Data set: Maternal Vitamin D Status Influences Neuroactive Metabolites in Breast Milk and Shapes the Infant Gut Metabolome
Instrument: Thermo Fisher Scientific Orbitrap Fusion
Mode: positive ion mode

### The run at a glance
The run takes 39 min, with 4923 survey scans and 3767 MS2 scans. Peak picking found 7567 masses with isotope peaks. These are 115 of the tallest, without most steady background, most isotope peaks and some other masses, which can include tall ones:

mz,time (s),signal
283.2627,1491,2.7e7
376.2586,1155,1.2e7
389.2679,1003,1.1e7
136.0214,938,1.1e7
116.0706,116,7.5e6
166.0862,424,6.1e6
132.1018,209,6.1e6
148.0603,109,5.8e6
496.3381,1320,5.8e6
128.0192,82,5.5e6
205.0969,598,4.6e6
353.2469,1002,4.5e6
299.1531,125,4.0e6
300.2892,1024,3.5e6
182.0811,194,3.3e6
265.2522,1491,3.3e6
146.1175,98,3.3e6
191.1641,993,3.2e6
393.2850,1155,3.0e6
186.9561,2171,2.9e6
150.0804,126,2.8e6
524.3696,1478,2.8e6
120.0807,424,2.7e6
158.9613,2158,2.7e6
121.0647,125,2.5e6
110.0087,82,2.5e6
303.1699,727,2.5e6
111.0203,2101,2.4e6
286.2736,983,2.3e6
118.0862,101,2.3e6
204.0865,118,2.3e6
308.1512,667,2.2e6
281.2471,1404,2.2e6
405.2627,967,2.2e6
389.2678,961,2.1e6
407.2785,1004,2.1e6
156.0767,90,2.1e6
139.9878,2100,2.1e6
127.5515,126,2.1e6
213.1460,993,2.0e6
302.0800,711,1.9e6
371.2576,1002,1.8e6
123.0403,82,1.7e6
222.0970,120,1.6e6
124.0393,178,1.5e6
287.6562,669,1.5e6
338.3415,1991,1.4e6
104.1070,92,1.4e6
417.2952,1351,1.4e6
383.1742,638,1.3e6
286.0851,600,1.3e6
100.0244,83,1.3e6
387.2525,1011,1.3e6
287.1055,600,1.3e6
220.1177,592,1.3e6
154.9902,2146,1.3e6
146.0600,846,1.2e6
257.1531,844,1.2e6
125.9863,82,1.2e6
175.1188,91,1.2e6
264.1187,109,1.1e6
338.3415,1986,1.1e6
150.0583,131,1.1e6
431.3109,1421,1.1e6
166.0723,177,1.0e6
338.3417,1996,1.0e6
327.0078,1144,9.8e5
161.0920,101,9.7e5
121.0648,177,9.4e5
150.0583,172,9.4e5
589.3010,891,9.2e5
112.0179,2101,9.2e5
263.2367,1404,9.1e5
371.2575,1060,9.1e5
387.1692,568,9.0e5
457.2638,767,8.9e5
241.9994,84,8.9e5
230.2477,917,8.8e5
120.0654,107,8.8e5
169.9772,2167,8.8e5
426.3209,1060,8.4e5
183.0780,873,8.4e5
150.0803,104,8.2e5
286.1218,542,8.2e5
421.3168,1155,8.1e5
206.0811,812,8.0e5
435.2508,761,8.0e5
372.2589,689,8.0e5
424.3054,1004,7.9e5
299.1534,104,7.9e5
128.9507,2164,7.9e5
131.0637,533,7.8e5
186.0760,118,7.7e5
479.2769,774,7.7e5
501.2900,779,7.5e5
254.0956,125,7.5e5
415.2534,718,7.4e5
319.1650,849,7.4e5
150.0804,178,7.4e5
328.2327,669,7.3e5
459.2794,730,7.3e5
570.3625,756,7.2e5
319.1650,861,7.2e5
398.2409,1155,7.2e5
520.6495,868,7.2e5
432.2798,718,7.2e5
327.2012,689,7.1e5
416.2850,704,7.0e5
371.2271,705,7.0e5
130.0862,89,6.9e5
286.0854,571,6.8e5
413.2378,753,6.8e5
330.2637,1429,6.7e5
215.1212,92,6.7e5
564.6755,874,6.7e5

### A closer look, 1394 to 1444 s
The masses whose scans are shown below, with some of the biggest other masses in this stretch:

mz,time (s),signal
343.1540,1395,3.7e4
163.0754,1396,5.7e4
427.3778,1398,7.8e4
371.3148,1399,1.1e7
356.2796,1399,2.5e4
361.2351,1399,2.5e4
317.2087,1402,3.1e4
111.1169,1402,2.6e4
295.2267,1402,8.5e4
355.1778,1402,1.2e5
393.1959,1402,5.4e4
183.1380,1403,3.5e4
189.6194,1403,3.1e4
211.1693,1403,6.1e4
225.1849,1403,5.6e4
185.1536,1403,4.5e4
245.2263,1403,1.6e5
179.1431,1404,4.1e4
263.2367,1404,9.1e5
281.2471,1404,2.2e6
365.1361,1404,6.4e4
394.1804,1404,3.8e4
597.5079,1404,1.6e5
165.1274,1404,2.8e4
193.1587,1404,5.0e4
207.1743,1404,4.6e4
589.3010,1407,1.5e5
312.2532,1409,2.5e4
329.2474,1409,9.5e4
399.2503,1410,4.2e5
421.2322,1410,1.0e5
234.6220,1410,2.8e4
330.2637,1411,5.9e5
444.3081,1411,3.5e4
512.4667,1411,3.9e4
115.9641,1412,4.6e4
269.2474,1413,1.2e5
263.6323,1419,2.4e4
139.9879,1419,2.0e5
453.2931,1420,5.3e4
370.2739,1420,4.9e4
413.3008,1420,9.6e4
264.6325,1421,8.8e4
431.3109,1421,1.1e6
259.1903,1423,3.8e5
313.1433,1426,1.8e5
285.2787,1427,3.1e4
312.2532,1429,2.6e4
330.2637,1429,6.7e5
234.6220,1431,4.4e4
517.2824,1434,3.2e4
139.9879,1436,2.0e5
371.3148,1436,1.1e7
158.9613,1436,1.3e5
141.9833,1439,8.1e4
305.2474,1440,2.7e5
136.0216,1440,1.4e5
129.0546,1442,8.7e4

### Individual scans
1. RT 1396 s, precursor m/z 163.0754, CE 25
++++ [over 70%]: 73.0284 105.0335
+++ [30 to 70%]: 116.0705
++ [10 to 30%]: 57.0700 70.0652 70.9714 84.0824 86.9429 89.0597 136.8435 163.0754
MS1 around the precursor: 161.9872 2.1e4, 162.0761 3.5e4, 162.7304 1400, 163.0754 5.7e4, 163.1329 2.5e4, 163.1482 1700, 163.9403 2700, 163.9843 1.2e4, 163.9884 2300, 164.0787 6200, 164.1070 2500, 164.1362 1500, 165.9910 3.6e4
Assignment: By mass alone: 70.0652 C4H8N+, 57.0700 C4H9+.

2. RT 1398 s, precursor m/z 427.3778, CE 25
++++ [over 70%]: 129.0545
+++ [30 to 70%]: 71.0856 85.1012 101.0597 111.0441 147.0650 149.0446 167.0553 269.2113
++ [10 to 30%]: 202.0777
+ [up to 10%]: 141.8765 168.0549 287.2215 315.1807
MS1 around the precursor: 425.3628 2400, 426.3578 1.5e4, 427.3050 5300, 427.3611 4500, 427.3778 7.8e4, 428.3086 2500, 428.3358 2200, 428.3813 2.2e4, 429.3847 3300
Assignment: Ion C26H51O4+, likely [M+H]+ of C26H50O4; structure open. (p = 0.99). Class: Fatty Acyls.
Peak assignments:
71.0856 C5H11+
85.1012 C6H13+
101.0597 C5H9O2+
111.0441 C6H7O2+
129.0545 C6H9O3+
147.0650 C6H11O4+
269.2113 C16H29O3+
287.2215 C16H31O4+
Candidates for C26H50O4 [M+H]+, with the chance of each:
bis(8-methylnonyl) hexanedioate, CC(C)CCCCCCCOC(=O)CCCCC(=O)OCCCCCCCC(C)C, p=21%
didecyl hexanedioate, CCCCCCCCCCOC(=O)CCCCC(=O)OCCCCCCCCCC, p=5%
CC(C)CCCC(C)CCOC(=O)CCCCC(=O)OCCC(C)CCCC(C)C (in silico), p=4%
bis(5-methyl-2-propan-2-ylhexyl) hexanedioate, CC(C)CCC(COC(=O)CCCCC(=O)OCC(CCC(C)C)C(C)C)C(C)C, p=4%
bis(2-ethyloctyl) hexanedioate, CCCCCCC(CC)COC(=O)CCCCC(=O)OCC(CC)CCCCCC, p=4%
something else, p=62%

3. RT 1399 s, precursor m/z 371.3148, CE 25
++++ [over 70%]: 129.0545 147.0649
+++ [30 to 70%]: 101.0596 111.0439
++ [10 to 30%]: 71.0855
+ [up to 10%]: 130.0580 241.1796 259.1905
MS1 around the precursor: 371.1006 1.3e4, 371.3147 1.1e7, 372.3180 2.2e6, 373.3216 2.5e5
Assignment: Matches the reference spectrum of Di(2-ethylhexyl) adipate. Formula C22H42O4, ion [M+H]+, structure C(OC(=O)CCCCC(=O)OCC(CC)CCCC)C(CC)CCCC. Compound class: Fatty Acyls.
Peak assignments:
71.0855 C5H11+
101.0596 C5H9O2+
111.0439 C6H7O2+
129.0545 C6H9O3+
147.0649 C6H11O4+
241.1796 C14H25O3+ (*C(=O)CCCCC(=O)OCC(CC)CCCC)
259.1905 C14H27O4+ (*OC(=O)CCCCC(=O)OCC(CC)CCCC)

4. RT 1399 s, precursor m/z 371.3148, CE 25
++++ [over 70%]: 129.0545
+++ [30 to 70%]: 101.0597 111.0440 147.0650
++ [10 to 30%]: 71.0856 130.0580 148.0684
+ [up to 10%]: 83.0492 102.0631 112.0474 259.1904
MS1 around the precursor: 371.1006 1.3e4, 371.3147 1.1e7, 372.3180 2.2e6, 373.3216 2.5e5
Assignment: [M+H]+ of Di(2-ethylhexyl) adipate (C22H42O4); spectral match. CCCCC(CC)COC(=O)CCCCC(=O)OCC(CC)CCCC.
Peak assignments:
71.0856 C5H11+
83.0492 C5H7O+
101.0597 C5H9O2+
111.0440 C6H7O2+
129.0545 C6H9O3+
147.0650 C6H11O4+
259.1904 C14H27O4+ (*OC(=O)CCCCC(=O)OCC(CC)CCCC)

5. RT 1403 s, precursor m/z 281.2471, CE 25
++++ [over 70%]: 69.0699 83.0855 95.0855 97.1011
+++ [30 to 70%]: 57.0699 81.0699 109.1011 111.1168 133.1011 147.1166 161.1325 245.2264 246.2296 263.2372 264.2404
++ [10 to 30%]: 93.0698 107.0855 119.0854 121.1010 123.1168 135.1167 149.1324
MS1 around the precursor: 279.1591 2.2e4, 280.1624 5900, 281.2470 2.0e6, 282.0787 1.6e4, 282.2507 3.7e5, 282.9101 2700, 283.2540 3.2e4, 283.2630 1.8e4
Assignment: The ion is C18H33O2+. (p = 1.00).
Peak assignments:
57.0699 C4H9+
69.0699 C5H9+
81.0699 C6H9+
83.0855 C6H11+
93.0698 C7H9+
95.0855 C7H11+
97.1011 C7H13+
107.0855 C8H11+
109.1011 C8H13+
111.1168 C8H15+
119.0854 C9H11+
121.1010 C9H13+
123.1168 C9H15+
133.1011 C10H13+
135.1167 C10H15+
147.1166 C11H15+
149.1324 C11H17+
245.2264 C18H29+ (loss of 2 H2O)
263.2372 C18H31O+ (loss of H2O)

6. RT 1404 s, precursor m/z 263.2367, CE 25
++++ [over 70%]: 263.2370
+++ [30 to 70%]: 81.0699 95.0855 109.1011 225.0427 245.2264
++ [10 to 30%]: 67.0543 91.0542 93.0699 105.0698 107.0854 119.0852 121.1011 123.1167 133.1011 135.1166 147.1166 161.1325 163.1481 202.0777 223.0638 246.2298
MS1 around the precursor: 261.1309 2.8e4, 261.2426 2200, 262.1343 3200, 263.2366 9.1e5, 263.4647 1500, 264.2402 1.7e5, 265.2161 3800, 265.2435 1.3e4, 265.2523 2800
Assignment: Appears at about the same time as scan 5, and the two masses fit one molecule, C18H32O2, as [M+H]+ there and [M+H-H2O]+ here. That would make the ion C18H31O+.
Peak assignments:
67.0543 C5H7+
81.0699 C6H9+
91.0542 C7H7+
93.0699 C7H9+
95.0855 C7H11+
105.0698 C8H9+
107.0854 C8H11+
109.1011 C8H13+
119.0852 C9H11+
121.1011 C9H13+
123.1167 C9H15+
133.1011 C10H13+
135.1166 C10H15+
147.1166 C11H15+
161.1325 C12H17+
163.1481 C12H19+
245.2264 C18H29+ (loss of H2O)
263.2370 C18H31O+ (precursor)

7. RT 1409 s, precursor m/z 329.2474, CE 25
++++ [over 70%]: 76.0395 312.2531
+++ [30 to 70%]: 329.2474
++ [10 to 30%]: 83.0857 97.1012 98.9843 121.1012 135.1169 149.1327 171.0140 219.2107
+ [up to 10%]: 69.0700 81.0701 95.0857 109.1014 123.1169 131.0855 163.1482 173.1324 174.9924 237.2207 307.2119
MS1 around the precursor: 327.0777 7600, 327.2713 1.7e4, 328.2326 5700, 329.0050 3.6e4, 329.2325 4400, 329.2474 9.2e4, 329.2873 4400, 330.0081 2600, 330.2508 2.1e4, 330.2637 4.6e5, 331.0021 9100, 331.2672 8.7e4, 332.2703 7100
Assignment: Tentative composition C22H33O2+. This spectrum alone may not be enough to confirm it. Some main peaks are unassigned, so the spectrum may be mixed.

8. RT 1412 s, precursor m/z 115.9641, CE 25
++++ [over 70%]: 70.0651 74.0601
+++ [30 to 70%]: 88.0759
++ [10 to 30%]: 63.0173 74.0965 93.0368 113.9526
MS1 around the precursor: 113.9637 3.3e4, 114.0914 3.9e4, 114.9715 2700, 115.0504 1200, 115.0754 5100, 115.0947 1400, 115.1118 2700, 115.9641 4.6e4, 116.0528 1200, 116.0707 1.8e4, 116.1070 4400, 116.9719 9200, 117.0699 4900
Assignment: No annotation.

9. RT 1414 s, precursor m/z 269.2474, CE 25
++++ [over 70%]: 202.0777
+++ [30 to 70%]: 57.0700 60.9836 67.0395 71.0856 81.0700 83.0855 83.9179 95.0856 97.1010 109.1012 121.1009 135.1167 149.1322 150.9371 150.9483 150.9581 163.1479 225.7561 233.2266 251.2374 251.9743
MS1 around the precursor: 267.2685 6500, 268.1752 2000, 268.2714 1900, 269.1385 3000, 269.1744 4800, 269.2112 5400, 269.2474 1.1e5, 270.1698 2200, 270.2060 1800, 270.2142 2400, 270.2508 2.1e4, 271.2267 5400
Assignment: Tentative composition C17H33O2+. (p = 0.89).
Peak assignments:
57.0700 C4H9+
71.0856 C5H11+
81.0700 C6H9+
83.0855 C6H11+
95.0856 C7H11+
97.1010 C7H13+
109.1012 C8H13+
121.1009 C9H13+
135.1167 C10H15+
233.2266 C17H29+ (loss of 2 H2O)
251.2374 C17H31O+ (loss of H2O)

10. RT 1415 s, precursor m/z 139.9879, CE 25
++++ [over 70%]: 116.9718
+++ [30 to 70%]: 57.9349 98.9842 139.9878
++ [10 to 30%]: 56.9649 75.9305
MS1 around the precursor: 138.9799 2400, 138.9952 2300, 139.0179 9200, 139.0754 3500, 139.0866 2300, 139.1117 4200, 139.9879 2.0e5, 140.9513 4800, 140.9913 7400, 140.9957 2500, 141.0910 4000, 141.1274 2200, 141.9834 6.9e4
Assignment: Reads as inorganic or metal-containing ion. (p = 0.80)

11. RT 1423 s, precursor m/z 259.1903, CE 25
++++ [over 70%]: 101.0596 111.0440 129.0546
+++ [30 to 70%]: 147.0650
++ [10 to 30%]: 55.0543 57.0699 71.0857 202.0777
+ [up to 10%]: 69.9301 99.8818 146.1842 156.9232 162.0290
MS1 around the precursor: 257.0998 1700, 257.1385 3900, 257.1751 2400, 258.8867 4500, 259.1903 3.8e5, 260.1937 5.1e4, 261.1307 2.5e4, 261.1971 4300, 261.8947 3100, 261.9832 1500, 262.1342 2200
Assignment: Likely Mono(2-ethylhexyl) adipate, CCCCC(CC)COC(=O)CCCCC(=O)O or a close isomer (C14H26O4, [M+H]+). (p = 0.82). Class: Fatty Acyls.
Peak assignments:
55.0543 C4H7+
57.0699 C4H9+
71.0857 C5H11+
101.0596 C5H9O2+
111.0440 C6H7O2+
129.0546 C6H9O3+
147.0650 C6H11O4+
Candidates for C14H26O4 [M+H]+, with the chance of each:
Mono(2-ethylhexyl) adipate, CCCCC(CC)COC(=O)CCCCC(=O)O, p=20%
Diisobutyl adipate, CC(C)COC(=O)CCCCC(=O)OCC(C)C, p=4%
something else, p=76%

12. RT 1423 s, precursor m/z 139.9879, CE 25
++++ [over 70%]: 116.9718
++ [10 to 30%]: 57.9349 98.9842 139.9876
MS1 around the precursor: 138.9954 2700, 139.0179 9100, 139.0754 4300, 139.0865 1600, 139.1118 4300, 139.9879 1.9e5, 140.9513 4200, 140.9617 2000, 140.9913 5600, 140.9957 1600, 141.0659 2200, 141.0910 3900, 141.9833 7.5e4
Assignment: Reads as inorganic or metal-containing ion. (p = 0.80)

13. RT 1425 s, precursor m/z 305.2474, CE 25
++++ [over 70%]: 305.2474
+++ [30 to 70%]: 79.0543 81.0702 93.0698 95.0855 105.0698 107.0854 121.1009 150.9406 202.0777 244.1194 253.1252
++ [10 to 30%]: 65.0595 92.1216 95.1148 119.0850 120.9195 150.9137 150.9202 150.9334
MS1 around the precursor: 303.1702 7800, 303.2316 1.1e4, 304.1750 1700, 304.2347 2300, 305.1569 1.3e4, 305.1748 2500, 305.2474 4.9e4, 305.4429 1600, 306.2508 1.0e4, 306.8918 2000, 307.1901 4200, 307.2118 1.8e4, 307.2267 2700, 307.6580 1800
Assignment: The ion is C20H33O2+.

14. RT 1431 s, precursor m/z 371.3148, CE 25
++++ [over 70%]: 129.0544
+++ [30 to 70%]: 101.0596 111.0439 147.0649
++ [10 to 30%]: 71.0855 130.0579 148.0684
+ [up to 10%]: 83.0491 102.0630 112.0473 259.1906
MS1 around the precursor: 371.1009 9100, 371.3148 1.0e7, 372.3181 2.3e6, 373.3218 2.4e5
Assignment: Putatively Di(2-ethylhexyl) adipate (C22H42O4, [M+H]+): CCCCC(CC)COC(=O)CCCCC(=O)OCC(CC)CCCC.
Peak assignments:
71.0855 C5H11+
83.0491 C5H7O+
101.0596 C5H9O2+
111.0439 C6H7O2+
129.0544 C6H9O3+
147.0649 C6H11O4+
259.1906 C14H27O4+ (*OC(=O)CCCCC(=O)OCC(CC)CCCC)

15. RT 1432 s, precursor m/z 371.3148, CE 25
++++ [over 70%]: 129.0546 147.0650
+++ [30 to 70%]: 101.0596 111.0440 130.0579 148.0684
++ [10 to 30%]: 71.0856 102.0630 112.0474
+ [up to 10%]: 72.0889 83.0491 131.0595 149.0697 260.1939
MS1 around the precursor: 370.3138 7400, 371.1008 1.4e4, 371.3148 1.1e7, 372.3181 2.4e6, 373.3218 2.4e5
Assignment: C22H42O4, [M+H]+: Di(2-ethylhexyl) adipate or an isomer (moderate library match). CCCCC(CC)COC(=O)CCCCC(=O)OCC(CC)CCCC. Compound class: Lipids and lipid-like molecules / Fatty Acyls.
Peak assignments:
71.0856 C5H11+
83.0491 C5H7O+
101.0596 C5H9O2+
111.0440 C6H7O2+
129.0546 C6H9O3+
147.0650 C6H11O4+

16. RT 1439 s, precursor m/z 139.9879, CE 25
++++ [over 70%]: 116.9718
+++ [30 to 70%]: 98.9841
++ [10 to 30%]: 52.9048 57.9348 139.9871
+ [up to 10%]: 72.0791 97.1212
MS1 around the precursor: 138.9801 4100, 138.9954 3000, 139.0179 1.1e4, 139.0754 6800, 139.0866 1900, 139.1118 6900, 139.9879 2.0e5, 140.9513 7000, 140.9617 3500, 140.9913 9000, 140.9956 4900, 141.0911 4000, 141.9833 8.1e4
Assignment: Reads as inorganic or metal-containing ion. (p = 0.80)

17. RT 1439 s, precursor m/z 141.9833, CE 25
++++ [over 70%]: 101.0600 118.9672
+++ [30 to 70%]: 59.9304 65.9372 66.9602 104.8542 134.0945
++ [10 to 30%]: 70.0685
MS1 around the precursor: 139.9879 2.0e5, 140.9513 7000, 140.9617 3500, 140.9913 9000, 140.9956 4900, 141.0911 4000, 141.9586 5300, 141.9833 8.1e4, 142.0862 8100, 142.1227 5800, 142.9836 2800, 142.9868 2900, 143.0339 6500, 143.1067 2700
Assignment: Reads as inorganic or metal-containing ion. (p = 0.65)

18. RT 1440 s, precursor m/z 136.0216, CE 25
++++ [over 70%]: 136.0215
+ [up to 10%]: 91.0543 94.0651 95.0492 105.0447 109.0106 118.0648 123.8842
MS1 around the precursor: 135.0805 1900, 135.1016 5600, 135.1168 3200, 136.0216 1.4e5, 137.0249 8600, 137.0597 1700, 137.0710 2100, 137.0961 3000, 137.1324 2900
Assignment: The ion is C7H6NS+.

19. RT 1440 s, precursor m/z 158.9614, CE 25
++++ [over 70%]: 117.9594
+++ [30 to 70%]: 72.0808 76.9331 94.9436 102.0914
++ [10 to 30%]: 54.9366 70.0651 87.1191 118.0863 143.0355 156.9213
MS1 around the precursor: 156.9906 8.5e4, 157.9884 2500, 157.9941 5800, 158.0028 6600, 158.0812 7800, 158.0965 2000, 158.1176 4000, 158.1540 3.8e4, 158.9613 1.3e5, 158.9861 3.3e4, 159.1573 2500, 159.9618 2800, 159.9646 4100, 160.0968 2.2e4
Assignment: Reads as salt cluster ion. (p = 0.80)

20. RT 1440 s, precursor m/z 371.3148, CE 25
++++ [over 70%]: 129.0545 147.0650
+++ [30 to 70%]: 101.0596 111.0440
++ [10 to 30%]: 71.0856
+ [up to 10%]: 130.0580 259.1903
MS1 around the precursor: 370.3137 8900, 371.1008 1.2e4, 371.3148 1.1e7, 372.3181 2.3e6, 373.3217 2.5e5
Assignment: [M+H]+ of Di(2-ethylhexyl) adipate (C22H42O4); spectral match. CCCCC(CC)COC(=O)CCCCC(=O)OCC(CC)CCCC.
Peak assignments:
71.0856 C5H11+
101.0596 C5H9O2+
111.0440 C6H7O2+
129.0545 C6H9O3+
147.0650 C6H11O4+
259.1903 C14H27O4+ (*OC(=O)CCCCC(=O)OCC(CC)CCCC)

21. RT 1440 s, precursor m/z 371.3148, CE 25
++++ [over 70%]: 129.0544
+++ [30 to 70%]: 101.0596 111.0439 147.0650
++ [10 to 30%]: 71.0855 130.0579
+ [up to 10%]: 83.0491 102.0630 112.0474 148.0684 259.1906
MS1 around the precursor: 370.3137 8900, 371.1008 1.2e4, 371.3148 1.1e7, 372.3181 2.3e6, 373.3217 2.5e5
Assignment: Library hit: Di(2-ethylhexyl) adipate; C22H42O4; [M+H]+; CCCCC(CC)COC(=O)CCCCC(=O)OCC(CC)CCCC.
Peak assignments:
71.0855 C5H11+
83.0491 C5H7O+
101.0596 C5H9O2+
111.0439 C6H7O2+
129.0544 C6H9O3+
147.0650 C6H11O4+
259.1906 C14H27O4+ (*OC(=O)CCCCC(=O)OCC(CC)CCCC)

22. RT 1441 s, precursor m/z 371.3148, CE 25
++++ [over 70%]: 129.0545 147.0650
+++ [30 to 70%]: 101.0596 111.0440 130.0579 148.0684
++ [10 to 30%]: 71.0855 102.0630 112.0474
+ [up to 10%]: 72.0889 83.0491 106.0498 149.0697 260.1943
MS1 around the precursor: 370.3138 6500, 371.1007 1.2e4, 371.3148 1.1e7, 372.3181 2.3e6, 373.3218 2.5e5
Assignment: [M+H]+ of C22H42O4. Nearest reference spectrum Di(2-ethylhexyl) adipate, CCCCC(CC)COC(=O)CCCCC(=O)OCC(CC)CCCC; the fit is partial, so an isomer is as likely. (Lipids and lipid-like molecules / Fatty Acyls).
Peak assignments:
71.0855 C5H11+
83.0491 C5H7O+
101.0596 C5H9O2+
111.0440 C6H7O2+
129.0545 C6H9O3+
147.0650 C6H11O4+

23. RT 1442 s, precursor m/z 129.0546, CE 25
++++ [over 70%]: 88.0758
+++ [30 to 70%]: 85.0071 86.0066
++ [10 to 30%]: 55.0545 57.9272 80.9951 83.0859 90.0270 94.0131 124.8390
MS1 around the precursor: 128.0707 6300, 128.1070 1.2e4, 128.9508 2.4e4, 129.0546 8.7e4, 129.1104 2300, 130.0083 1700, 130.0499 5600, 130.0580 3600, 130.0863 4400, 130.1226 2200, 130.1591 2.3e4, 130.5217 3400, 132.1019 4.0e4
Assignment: The ion is C6H9O3+. A better scan would help confirm this. Some main peaks are unassigned, so the spectrum may be mixed.

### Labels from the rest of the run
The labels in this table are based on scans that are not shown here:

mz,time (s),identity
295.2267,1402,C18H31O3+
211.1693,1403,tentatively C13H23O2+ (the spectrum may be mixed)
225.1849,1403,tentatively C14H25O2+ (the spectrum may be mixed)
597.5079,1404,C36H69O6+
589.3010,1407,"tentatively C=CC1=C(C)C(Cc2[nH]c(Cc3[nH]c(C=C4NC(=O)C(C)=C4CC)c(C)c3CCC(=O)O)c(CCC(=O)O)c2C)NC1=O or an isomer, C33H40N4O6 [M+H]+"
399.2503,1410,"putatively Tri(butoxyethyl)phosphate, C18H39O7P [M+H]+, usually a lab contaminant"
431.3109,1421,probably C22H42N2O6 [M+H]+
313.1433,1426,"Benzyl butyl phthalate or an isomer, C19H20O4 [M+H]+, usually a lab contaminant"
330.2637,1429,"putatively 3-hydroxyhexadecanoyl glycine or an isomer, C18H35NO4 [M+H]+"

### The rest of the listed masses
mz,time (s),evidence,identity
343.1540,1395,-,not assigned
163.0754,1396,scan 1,not assigned
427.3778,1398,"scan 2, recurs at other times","probably C26H50O4 [M+H]+ (perhaps background, or a peak's tail)"
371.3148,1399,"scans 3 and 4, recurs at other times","putatively Di(2-ethylhexyl) adipate, C22H42O4 [M+H]+, usually a lab contaminant (perhaps background, or a peak's tail)"
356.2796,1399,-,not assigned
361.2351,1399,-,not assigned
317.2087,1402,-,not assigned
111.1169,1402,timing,probably an in-source fragment of the molecule that gives 281.2471 (C18H32O2)
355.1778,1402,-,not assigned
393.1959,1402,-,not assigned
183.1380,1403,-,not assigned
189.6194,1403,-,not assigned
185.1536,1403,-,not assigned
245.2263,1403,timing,probably [M+H-2H2O]+ of the molecule that gives 281.2471 (C18H32O2)
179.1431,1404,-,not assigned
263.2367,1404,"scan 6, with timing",probably [M+H-H2O]+ of the molecule that gives 281.2471 (C18H32O2)
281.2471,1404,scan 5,"C18H33O2+, which with 263.2367, 245.2263 and 111.1169 fits [M+H]+ of C18H32O2"
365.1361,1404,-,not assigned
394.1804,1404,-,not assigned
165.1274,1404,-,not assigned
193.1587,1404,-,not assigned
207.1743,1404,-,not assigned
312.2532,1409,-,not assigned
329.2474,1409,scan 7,tentatively C22H33O2+ (the spectrum may be mixed)
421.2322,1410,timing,"probably [M+Na]+ of the molecule that gives 399.2503 (putatively Tri(butoxyethyl)phosphate), usually a lab contaminant"
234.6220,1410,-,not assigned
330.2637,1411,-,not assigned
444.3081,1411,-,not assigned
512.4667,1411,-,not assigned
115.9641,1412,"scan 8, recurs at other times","not assigned (perhaps background, or a peak's tail)"
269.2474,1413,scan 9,tentatively C17H33O2+
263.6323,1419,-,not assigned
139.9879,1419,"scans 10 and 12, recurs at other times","probably an inorganic or metal-containing ion (perhaps background, or a peak's tail)"
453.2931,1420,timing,probably [M+Na]+ of the molecule that gives 431.3109 (C22H42N2O6)
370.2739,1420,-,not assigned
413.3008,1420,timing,probably [M+H-H2O]+ of the molecule that gives 431.3109 (C22H42N2O6)
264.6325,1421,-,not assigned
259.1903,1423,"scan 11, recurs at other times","likely Mono(2-ethylhexyl) adipate or an isomer, C14H26O4 [M+H]+, usually a lab contaminant (perhaps background, or a peak's tail)"
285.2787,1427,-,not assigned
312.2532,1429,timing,probably [M+H-H2O]+ of the molecule that gives 330.2637 (putatively 3-hydroxyhexadecanoyl glycine or an isomer)
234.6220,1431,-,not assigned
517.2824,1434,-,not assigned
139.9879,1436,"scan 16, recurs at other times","probably an inorganic or metal-containing ion (perhaps background, or a peak's tail)"
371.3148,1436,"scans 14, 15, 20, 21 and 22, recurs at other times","putatively Di(2-ethylhexyl) adipate, C22H42O4 [M+H]+, usually a lab contaminant (perhaps background, or a peak's tail)"
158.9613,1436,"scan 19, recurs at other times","probably a salt cluster ion (perhaps background, or a peak's tail)"
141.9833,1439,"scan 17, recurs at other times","probably an inorganic or metal-containing ion (perhaps background, or a peak's tail)"
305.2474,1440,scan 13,probably C20H33O2+
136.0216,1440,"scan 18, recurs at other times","probably C7H6NS+ (perhaps background, or a peak's tail)"
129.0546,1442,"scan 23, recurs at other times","probably C6H9O3+ (the spectrum may be mixed) (perhaps background, or a peak's tail)"

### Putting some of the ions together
- At 1404 s, 4 masses probably come from one molecule, C18H32O2: 281.2471 [M+H]+, 263.2367 [M+H-H2O]+, 245.2263 [M+H-2H2O]+ and 111.1169 fragment.
- At 1410 s, 2 masses probably come from one molecule, putatively Tri(butoxyethyl)phosphate (C18H39O7P), usually a lab contaminant: 399.2503 [M+H]+ and 421.2322 [M+Na]+.
- At 1421 s, 3 masses probably come from one molecule, C22H42N2O6: 431.3109 [M+H]+, 453.2931 [M+Na]+ and 413.3008 [M+H-H2O]+.
- At 1429 s, 2 masses probably come from one molecule, putatively 3-hydroxyhexadecanoyl glycine or an isomer (C18H35NO4): 330.2637 [M+H]+ and 312.2532 [M+H-H2O]+.